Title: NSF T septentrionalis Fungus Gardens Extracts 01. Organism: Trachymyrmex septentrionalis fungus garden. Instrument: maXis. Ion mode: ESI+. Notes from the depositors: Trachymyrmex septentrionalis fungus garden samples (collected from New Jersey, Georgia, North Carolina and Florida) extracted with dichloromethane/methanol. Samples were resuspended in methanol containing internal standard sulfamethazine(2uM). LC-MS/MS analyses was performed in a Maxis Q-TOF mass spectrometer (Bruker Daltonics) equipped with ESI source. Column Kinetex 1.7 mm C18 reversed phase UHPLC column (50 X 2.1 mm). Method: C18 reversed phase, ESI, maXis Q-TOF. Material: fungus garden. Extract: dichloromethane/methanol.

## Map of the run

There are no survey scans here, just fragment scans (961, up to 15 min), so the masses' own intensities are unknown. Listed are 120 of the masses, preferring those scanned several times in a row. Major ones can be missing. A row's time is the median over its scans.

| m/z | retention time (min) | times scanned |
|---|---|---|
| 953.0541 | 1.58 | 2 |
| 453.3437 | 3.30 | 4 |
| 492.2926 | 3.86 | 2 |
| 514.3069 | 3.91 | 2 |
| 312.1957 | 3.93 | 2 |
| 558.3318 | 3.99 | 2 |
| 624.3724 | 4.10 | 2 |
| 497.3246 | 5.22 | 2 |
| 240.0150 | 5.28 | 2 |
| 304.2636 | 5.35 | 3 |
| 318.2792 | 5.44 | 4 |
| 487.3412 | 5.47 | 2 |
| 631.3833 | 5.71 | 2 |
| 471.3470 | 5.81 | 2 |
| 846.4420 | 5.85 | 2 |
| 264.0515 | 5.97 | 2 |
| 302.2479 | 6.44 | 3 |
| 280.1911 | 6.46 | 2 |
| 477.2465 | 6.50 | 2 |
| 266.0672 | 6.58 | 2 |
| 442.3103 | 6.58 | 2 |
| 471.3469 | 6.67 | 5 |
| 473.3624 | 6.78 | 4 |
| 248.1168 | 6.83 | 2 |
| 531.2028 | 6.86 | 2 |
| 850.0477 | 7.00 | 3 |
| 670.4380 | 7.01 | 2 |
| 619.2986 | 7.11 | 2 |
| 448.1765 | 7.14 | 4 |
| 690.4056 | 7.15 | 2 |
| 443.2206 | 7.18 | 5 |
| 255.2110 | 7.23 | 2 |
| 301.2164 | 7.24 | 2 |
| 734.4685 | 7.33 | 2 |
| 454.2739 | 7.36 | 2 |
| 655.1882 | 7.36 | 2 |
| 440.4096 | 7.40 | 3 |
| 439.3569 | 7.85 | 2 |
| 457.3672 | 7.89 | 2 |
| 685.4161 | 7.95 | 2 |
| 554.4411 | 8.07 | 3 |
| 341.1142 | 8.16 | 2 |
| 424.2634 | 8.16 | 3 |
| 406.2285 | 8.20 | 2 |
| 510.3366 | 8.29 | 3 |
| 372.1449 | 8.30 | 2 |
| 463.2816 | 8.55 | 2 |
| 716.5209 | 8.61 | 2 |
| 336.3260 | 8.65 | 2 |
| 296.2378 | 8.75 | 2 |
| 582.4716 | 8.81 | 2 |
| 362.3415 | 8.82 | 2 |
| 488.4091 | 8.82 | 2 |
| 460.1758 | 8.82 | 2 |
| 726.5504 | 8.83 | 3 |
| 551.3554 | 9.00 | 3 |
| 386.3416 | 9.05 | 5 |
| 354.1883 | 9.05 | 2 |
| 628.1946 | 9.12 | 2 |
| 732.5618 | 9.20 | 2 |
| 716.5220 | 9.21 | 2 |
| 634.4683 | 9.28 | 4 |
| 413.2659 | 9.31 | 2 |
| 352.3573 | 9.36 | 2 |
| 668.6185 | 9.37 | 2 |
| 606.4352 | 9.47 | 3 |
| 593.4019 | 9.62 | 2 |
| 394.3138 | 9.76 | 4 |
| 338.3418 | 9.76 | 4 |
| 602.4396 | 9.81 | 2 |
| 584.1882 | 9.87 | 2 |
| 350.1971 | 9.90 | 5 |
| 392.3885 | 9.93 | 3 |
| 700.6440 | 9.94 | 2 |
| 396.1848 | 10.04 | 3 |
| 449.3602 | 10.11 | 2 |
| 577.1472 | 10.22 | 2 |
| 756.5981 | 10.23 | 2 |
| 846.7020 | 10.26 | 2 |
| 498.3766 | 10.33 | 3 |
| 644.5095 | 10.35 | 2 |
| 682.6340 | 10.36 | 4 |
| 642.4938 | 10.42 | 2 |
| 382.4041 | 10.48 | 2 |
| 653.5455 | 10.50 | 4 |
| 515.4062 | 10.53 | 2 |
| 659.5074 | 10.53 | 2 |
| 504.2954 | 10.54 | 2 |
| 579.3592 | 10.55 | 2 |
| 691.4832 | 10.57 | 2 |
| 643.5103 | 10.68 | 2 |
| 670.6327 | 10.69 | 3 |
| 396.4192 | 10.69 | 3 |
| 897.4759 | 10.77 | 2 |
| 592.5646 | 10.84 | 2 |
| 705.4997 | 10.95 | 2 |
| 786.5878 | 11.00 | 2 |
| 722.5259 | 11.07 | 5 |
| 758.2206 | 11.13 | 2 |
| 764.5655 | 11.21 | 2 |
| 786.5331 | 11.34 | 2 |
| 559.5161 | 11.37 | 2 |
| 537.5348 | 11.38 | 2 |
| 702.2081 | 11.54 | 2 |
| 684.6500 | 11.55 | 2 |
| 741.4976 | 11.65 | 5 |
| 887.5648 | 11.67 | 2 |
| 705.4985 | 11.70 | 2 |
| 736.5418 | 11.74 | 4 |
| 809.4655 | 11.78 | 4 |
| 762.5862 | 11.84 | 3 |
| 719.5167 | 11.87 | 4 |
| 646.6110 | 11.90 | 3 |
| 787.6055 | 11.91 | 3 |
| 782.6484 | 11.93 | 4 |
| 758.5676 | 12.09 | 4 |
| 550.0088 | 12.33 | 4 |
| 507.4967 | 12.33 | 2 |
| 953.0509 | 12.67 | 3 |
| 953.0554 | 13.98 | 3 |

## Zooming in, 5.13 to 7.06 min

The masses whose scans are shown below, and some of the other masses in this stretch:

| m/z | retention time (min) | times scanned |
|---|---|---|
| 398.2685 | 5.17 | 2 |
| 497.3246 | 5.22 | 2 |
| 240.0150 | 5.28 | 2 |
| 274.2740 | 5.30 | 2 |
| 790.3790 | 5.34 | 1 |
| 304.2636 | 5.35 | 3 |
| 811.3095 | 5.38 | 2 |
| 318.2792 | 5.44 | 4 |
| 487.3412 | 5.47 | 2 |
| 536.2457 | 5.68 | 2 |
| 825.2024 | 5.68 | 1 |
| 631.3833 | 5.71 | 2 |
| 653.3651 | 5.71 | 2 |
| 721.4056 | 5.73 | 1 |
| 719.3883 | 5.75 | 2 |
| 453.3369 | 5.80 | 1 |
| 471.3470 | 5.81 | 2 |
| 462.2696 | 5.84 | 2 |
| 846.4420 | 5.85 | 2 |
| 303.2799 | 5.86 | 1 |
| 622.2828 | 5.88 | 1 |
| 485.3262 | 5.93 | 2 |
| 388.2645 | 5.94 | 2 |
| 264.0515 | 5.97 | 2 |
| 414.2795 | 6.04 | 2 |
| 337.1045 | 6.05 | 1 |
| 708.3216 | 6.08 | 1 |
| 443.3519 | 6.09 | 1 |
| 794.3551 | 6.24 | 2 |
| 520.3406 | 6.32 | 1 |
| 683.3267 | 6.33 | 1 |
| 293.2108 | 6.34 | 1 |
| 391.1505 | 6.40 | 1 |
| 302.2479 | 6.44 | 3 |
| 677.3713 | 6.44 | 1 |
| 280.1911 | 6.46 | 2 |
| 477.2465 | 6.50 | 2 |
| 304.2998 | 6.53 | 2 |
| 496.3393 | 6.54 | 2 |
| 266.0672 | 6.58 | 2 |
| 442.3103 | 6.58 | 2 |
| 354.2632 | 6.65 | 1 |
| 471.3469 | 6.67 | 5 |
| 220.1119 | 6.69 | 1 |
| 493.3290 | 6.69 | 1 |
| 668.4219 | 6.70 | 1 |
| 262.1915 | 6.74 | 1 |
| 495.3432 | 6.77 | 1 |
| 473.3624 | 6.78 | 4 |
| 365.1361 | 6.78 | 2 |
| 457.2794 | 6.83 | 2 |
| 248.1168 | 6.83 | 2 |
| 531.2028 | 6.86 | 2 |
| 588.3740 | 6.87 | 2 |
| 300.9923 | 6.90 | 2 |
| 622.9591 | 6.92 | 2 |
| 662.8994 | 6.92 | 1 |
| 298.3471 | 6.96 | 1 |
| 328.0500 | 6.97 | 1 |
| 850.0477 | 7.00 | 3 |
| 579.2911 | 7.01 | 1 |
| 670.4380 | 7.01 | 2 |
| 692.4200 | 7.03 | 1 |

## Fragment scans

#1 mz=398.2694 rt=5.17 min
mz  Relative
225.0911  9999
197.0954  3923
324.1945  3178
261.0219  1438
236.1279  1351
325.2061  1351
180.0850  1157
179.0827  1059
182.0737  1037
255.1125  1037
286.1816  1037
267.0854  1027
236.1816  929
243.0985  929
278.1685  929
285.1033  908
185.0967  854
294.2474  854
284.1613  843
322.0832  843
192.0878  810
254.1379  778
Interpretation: Ion formula probably C25H36NO3+.
Annotated peaks: 185.0967: C13H13O+; 197.0954: C14H13O+; 225.0911: C15H13O2+; 236.1279: C13H18NO3+; 324.1945: C21H26NO2+ (C4H10O lost)

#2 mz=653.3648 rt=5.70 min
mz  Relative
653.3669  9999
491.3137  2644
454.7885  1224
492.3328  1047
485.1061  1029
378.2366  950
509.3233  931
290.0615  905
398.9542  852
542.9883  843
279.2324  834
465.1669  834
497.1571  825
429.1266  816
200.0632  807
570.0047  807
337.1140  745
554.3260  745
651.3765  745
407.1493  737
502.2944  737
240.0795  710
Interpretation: Ion formula probably C36H54NaO9+.

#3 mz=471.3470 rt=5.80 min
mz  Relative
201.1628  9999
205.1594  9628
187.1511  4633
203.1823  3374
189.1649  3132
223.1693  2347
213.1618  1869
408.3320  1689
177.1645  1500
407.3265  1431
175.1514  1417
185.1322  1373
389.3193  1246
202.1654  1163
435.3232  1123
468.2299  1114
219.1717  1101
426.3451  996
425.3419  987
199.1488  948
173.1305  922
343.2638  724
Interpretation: C30H47O4+; most likely C30H46O4 as [M+H]+. No structure assigned.
Annotated peaks: 177.1645: C13H21+; 185.1322: C14H17+; 199.1488: C15H19+; 201.1628: C15H21+; 205.1594: C14H21O+; 223.1693: C14H23O2+; 343.2638: C23H35O2+; 389.3193: C29H41+; 425.3419: C29H45O2+ (CH2O2 lost); 435.3232: C30H43O2+ (2 H2O lost)

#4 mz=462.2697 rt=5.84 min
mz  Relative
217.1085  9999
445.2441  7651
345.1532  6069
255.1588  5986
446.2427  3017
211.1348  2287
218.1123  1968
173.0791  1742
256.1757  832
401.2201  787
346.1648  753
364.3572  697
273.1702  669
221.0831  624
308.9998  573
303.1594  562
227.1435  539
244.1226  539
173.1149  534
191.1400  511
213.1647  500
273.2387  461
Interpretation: Ion formula C22H40NO9+; adduct and structure open. Likely class: Carboxylic acids and derivatives.
Annotated peaks: 211.1348: C15H17N+•; 217.1085: C13H15NO2+•; 227.1435: C16H19O+; 255.1588: C14H23O4+; 273.1702: C14H25O5+; 345.1532: C16H25O8+; 346.1648: C19H24NO5+; 445.2441: C22H37O9+ (NH3 lost)

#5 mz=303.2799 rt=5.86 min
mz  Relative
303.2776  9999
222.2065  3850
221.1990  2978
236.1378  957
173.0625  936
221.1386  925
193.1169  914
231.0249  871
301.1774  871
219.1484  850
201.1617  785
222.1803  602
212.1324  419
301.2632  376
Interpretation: Ion formula probably C20H35N2+. This scan alone may not settle the call.

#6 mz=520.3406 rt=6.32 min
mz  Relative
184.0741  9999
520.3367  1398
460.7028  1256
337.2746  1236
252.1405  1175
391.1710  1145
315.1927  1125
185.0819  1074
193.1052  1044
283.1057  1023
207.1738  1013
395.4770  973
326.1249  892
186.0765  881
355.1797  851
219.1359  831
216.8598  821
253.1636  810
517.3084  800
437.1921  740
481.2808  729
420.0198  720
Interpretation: Ion formula probably C26H51NO7P+. Likely class: Glycerophospholipids.
Annotated peaks: 184.0741: C5H15NO4P+; 207.1738: C14H23O+; 315.1927: C13H32O6P+; 337.2746: C21H37O3+; 520.3367: C26H51NO7P+ precursor

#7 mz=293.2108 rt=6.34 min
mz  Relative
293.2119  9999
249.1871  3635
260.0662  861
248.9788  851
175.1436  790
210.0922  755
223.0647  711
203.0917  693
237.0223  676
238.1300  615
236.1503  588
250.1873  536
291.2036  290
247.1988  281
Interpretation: Ion formula probably C18H29O3+. This scan alone may not settle the call.

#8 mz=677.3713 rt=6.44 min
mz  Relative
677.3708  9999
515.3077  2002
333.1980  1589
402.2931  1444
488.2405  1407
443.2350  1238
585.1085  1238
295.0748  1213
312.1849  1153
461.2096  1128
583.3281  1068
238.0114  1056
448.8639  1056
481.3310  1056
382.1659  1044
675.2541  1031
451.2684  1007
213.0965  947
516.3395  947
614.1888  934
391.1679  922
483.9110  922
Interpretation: Ion formula probably C31H58NaO14+. This ion alone may not settle the call.

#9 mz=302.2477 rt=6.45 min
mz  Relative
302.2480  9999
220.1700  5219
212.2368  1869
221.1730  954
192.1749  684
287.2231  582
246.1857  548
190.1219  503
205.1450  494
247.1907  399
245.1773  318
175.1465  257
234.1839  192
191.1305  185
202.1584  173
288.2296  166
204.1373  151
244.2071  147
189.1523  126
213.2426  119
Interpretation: C20H32NO+; most likely C20H31NO as [M+H]+. No structure assigned.
Annotated peaks: 190.1219: C12H16NO+; 192.1749: C13H22N+; 220.1700: C14H22NO+ (C6H10 lost); 246.1857: C16H24NO+ (C4H8 lost); 287.2231: C19H29NO+•; 302.2480: C20H32NO+ precursor

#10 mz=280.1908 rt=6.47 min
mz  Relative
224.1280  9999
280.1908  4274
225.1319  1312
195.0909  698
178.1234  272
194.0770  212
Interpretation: C16H26NO3+; most likely C16H25NO3 as [M+H]+. No structure assigned. This scan alone may not settle the call.
Annotated peaks: 224.1280: C12H18NO3+ (C4H8 lost); 280.1908: C16H26NO3+ precursor

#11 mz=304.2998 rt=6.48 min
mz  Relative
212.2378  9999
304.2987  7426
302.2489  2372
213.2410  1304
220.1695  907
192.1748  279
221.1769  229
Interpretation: Ion formula C21H38N+; adduct and structure open. Likely class: Benzene and substituted derivatives. This scan alone may not settle the call.
Annotated peaks: 212.2378: C14H30N+ (C7H8 lost); 304.2987: C21H38N+ precursor

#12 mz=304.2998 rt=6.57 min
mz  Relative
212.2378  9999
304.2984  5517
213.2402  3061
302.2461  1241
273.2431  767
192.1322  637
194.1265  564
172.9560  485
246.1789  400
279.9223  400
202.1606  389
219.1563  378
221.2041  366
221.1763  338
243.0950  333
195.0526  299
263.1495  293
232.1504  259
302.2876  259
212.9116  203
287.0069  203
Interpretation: Ion formula C21H38N+; adduct and structure open. Likely class: Benzene and substituted derivatives.
Annotated peaks: 212.2378: C14H30N+ (C7H8 lost); 304.2984: C21H38N+ precursor

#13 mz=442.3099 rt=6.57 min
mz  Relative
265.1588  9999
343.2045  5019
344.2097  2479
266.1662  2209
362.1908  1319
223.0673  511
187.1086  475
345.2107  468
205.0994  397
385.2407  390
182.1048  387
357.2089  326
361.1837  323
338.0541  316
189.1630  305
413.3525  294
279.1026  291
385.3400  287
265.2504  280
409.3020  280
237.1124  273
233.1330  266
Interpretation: Ion formula probably C31H40NO+.
Annotated peaks: 265.1588: C19H21O+; 266.1662: C19H22O+•; 343.2045: C25H27O+ (C6H13N lost)

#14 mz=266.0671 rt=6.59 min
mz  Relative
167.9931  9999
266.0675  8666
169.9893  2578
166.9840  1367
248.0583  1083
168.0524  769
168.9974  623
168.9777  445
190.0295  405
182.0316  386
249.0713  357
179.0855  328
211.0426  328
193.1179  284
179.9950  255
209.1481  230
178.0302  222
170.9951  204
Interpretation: [M+H]+ of C13H15NOS2; best candidate, uncertain: 2-(1,3-benzothiazol-2-ylsulfanyl)cyclohexan-1-ol, OC1CCCCC1Sc1nc2ccccc2s1. This scan alone may not settle the call.
Annotated peaks: 167.9931: C7H6NS2+ (C6H10O lost); 168.9777: C7H5OS2+ (C6H11N lost); 266.0675: C13H16NOS2+ precursor
Ranked candidates for C13H15NOS2 [M+H]+: 2-(1,3-benzothiazol-2-ylsulfanyl)cyclohexan-1-ol, OC1CCCCC1Sc1nc2ccccc2s1: 56%; other: 44%

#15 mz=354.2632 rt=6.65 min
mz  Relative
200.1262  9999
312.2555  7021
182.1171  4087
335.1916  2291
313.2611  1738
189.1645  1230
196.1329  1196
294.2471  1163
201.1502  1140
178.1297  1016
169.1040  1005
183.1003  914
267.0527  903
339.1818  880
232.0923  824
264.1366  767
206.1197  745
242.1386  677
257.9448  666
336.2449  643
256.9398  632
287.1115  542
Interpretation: Ion formula C20H36NO4+; adduct and structure open. This scan alone may not settle the call.

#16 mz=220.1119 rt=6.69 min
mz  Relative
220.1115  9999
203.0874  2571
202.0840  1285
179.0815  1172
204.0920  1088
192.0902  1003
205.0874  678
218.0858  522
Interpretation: Ion formula C16H14N+; adduct and structure open. This scan alone may not settle the call.

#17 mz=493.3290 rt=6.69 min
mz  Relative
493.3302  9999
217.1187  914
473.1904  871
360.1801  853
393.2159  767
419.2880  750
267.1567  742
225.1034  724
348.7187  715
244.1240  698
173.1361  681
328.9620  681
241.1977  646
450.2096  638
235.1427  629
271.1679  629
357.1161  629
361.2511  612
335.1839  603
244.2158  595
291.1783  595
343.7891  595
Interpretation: Ion formula probably C30H46NaO4+.

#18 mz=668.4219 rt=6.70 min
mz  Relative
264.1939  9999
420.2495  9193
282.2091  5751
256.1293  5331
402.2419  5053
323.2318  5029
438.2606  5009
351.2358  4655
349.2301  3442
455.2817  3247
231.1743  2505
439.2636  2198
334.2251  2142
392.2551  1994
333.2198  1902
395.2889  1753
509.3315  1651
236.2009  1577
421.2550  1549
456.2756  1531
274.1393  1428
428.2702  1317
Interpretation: C33H58N5O9+; most likely C33H57N5O9 as [M+H]+. No structure assigned.
Annotated peaks: 231.1743: C16H23O+; 236.2009: C15H26NO+; 256.1293: C11H18N3O4+; 274.1393: C11H20N3O5+; 282.2091: C19H26N2+•; 323.2318: C18H31N2O3+; 334.2251: C19H30N2O3+•; 392.2551: C21H34N3O4+; 420.2495: C22H34N3O5+; 428.2702: C16H38N5O8+; 438.2606: C22H36N3O6+; 509.3315: C26H45N4O6+
Ranked candidates for C33H57N5O9 [M+H]+: Stephensiolide F, CCCCCCC=CCCCC(=O)NC1C(=O)NC(CO)C(=O)NC(CO)C(=O)NC(C(C)C)C(=O)NC(C(C)CC)C(=O)OC1C: 34%; CC(C)CC1NC(=O)C(C(C)C)NC(=O)C(C)NC(=O)CNC(=O)CC(CCCCCCCCC(=O)O)OC(=O)C(C(C)C)NC1=O (in silico): 3%; other: 63%

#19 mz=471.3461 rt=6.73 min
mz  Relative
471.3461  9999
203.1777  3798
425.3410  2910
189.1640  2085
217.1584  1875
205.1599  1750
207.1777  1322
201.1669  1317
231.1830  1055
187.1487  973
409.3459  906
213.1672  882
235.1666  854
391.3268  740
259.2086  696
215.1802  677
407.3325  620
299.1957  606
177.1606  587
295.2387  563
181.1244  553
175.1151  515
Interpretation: Ion formula C30H47O4+; adduct and structure open.

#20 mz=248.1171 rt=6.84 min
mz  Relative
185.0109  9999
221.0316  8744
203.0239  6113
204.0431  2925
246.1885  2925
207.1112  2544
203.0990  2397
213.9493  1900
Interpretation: Reads as metal adduct ion.

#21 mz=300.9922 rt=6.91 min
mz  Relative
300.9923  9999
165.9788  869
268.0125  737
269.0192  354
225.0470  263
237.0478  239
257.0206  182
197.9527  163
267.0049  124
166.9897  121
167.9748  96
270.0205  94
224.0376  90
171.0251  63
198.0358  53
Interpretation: C14H9N2S3+; most likely C14H8N2S3 as [M+H]+. No structure assigned.
Annotated peaks: 225.0470: C13H9N2S+ (CS2 lost); 237.0478: C14H9N2S+ (S2 lost); 257.0206: C13H9N2S2+ (CS lost); 268.0125: C14H8N2S2+•; 269.0192: C14H9N2S2+ (S lost); 300.9923: C14H9N2S3+ precursor
Ranked candidates for C14H8N2S3 [M+H]+: 1-isothiocyanato-4-(4-isothiocyanatophenyl)sulfanylbenzene, S=C=Nc1ccc(Sc2ccc(N=C=S)cc2)cc1: 4%; 2-(1,3-benzothiazol-2-ylsulfanyl)-1,3-benzothiazole, c1ccc2sc(Sc3nc4ccccc4s3)nc2c1: 3%; 1-isothiocyanato-2-(2-isothiocyanatophenyl)sulfanylbenzene, S=C=Nc1ccccc1Sc1ccccc1N=C=S: 3%; 3-(1,3-benzothiazol-2-yl)-1,3-benzothiazole-2-thione, S=c1sc2ccccc2n1-c1nc2ccccc2s1: 3%; 2-(4-isothiocyanatophenyl)sulfanyl-1,3-benzothiazole, S=C=Nc1ccc(Sc2nc3ccccc3s2)cc1: 3%; other: 84%

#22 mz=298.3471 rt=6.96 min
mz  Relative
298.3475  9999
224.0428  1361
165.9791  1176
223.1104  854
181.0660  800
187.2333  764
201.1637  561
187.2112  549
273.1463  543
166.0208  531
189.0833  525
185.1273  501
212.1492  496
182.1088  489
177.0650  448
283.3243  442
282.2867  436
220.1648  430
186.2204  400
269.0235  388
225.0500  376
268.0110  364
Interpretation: Ion formula C20H44N+; adduct and structure open. This scan alone may not settle the call.

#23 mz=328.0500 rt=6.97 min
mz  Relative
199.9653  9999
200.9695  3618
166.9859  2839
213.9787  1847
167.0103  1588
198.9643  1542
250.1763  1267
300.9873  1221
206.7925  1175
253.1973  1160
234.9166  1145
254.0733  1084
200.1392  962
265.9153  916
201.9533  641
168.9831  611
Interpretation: Reads as inorganic or metal-containing ion.

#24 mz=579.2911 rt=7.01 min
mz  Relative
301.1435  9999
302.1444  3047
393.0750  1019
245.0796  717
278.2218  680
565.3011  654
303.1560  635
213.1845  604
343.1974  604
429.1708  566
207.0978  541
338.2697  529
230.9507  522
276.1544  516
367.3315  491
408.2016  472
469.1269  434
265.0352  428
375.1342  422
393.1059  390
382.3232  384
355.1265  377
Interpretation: Ion formula probably C32H44NaO8+. This scan alone may not settle the call.
Annotated peaks: 213.1845: C13H25O2+; 245.0796: C14H13O4+; 265.0352: C12H9O7+; 301.1435: C18H21O4+; 303.1560: C16H24NaO4+

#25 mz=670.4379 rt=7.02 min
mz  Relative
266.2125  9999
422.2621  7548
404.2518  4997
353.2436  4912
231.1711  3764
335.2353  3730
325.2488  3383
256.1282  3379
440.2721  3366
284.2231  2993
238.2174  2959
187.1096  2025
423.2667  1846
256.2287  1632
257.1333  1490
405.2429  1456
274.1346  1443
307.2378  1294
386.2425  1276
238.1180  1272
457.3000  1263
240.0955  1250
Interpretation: [M+H]+ of C33H59N5O9; a weak lead is Stephensiolide I, CCCCCCCCCCCC(=O)NC1C(=O)NC(CO)C(=O)NC(CO)C(=O)NC(C(C)C)C(=O)NC(C(C)CC)C(=O)OC1C or something close to it. Likely class: Peptidomimetics.
Annotated peaks: 187.1096: C11H13N3+•; 231.1711: C11H23N2O3+; 238.1180: C11H16N3O3+; 238.2174: C15H28NO+; 256.1282: C11H18N3O4+; 266.2125: C16H28NO2+; 284.2231: C16H30NO3+; 307.2378: C18H31N2O2+; 325.2488: C18H33N2O3+; 353.2436: C19H33N2O4+; 386.2425: C19H34N2O6+•; 440.2721: C17H38N5O8+; 457.3000: C22H41N4O6+
Ranked candidates for C33H59N5O9 [M+H]+: Stephensiolide I, CCCCCCCCCCCC(=O)NC1C(=O)NC(CO)C(=O)NC(CO)C(=O)NC(C(C)C)C(=O)NC(C(C)CC)C(=O)OC1C: 27%; other: 73%

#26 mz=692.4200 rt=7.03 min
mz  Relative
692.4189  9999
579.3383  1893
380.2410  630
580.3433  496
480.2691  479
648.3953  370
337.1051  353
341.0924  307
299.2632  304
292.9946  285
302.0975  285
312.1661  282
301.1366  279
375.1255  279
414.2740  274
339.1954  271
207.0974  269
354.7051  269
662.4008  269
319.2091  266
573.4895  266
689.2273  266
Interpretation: Appears at about the same time as scan 25, and together they fit one molecule, C33H59N5O9, as [M+H]+ there and [M+Na]+ here. That would make the ion C33H59N5NaO9+.
Annotated peaks: 207.0974: C7H15N2O5+; 301.1366: C11H22N2NaO6+; 319.2091: C15H28N4NaO2+; 339.1954: C22H27O3+; 692.4189: C33H59N5NaO9+ precursor
Ranked candidates for C33H59N5O9 [M+Na]+: Stephensiolide I, CCCCCCCCCCCC(=O)NC1C(=O)NC(CO)C(=O)NC(CO)C(=O)NC(C(C)C)C(=O)NC(C(C)CC)C(=O)OC1C: 15%; other: 85%

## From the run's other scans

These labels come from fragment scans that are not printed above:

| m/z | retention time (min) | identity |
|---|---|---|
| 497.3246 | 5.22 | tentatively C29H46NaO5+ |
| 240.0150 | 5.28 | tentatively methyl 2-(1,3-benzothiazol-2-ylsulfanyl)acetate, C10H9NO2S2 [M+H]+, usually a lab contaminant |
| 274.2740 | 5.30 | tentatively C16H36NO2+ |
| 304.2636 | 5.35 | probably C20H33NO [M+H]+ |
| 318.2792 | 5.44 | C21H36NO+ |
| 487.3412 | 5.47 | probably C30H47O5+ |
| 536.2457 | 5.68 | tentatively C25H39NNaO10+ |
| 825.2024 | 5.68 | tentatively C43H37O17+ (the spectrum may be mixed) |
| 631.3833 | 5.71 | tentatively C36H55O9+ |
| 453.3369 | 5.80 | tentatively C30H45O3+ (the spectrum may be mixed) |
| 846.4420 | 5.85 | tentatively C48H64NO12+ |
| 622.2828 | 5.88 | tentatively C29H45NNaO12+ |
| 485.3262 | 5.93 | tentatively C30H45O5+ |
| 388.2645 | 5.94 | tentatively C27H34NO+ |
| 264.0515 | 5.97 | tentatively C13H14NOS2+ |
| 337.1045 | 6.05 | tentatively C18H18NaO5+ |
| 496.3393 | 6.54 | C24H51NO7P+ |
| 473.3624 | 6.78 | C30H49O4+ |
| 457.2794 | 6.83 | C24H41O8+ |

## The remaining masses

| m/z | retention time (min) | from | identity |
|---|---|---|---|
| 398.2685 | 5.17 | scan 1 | tentatively C25H36NO3+ |
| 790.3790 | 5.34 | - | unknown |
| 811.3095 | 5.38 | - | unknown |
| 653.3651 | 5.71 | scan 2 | tentatively C36H54NaO9+ |
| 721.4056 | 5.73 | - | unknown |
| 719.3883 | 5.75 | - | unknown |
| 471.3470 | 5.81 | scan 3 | probably C30H46O4 [M+H]+ |
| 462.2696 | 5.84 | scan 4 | C22H40NO9+ |
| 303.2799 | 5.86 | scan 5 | tentatively C20H35N2+ |
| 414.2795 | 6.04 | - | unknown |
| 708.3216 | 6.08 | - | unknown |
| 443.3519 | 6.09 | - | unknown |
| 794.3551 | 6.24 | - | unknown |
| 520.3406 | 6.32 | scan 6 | tentatively C26H51NO7P+ |
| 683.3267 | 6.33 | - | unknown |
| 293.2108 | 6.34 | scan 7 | tentatively C18H29O3+ |
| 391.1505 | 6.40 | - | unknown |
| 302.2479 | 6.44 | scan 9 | probably C20H31NO [M+H]+ |
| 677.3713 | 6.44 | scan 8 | tentatively C31H58NaO14+ |
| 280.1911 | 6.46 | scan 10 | probably C16H25NO3 [M+H]+ |
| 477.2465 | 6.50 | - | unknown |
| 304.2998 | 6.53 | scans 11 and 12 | probably C21H38N+ |
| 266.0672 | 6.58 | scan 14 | tentatively 2-(1,3-benzothiazol-2-ylsulfanyl)cyclohexan-1-ol, C13H15NOS2 [M+H]+, usually a lab contaminant |
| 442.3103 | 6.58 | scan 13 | tentatively C31H40NO+ |
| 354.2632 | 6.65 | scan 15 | probably C20H36NO4+ |
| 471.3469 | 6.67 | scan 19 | probably C30H47O4+ |
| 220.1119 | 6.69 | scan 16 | probably C16H14N+ |
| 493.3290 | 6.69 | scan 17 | tentatively C30H46NaO4+ |
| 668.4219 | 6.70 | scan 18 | probably C33H57N5O9 [M+H]+ |
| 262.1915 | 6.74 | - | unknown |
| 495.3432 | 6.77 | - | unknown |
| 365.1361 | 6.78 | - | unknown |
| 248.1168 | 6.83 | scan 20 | probably a metal adduct ion |
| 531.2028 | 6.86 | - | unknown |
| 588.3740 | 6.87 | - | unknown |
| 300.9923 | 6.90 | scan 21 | probably C14H8N2S3 [M+H]+ |
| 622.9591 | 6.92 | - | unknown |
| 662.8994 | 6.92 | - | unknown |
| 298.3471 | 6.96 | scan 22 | probably C20H44N+ |
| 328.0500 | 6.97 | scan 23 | probably an inorganic or metal-containing ion |
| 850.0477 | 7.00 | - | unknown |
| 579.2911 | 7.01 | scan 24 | tentatively C32H44NaO8+ |
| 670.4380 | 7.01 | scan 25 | tentatively Stephensiolide I or an isomer, C33H59N5O9 [M+H]+ |
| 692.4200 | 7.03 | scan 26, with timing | probably [M+Na]+ of the molecule that gives 670.4380 (tentatively Stephensiolide I or an isomer) |

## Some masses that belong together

- At 7.01 min, 2 masses probably come from one molecule, tentatively Stephensiolide I or an isomer (C33H59N5O9): 670.4380 [M+H]+ and 692.4200 [M+Na]+.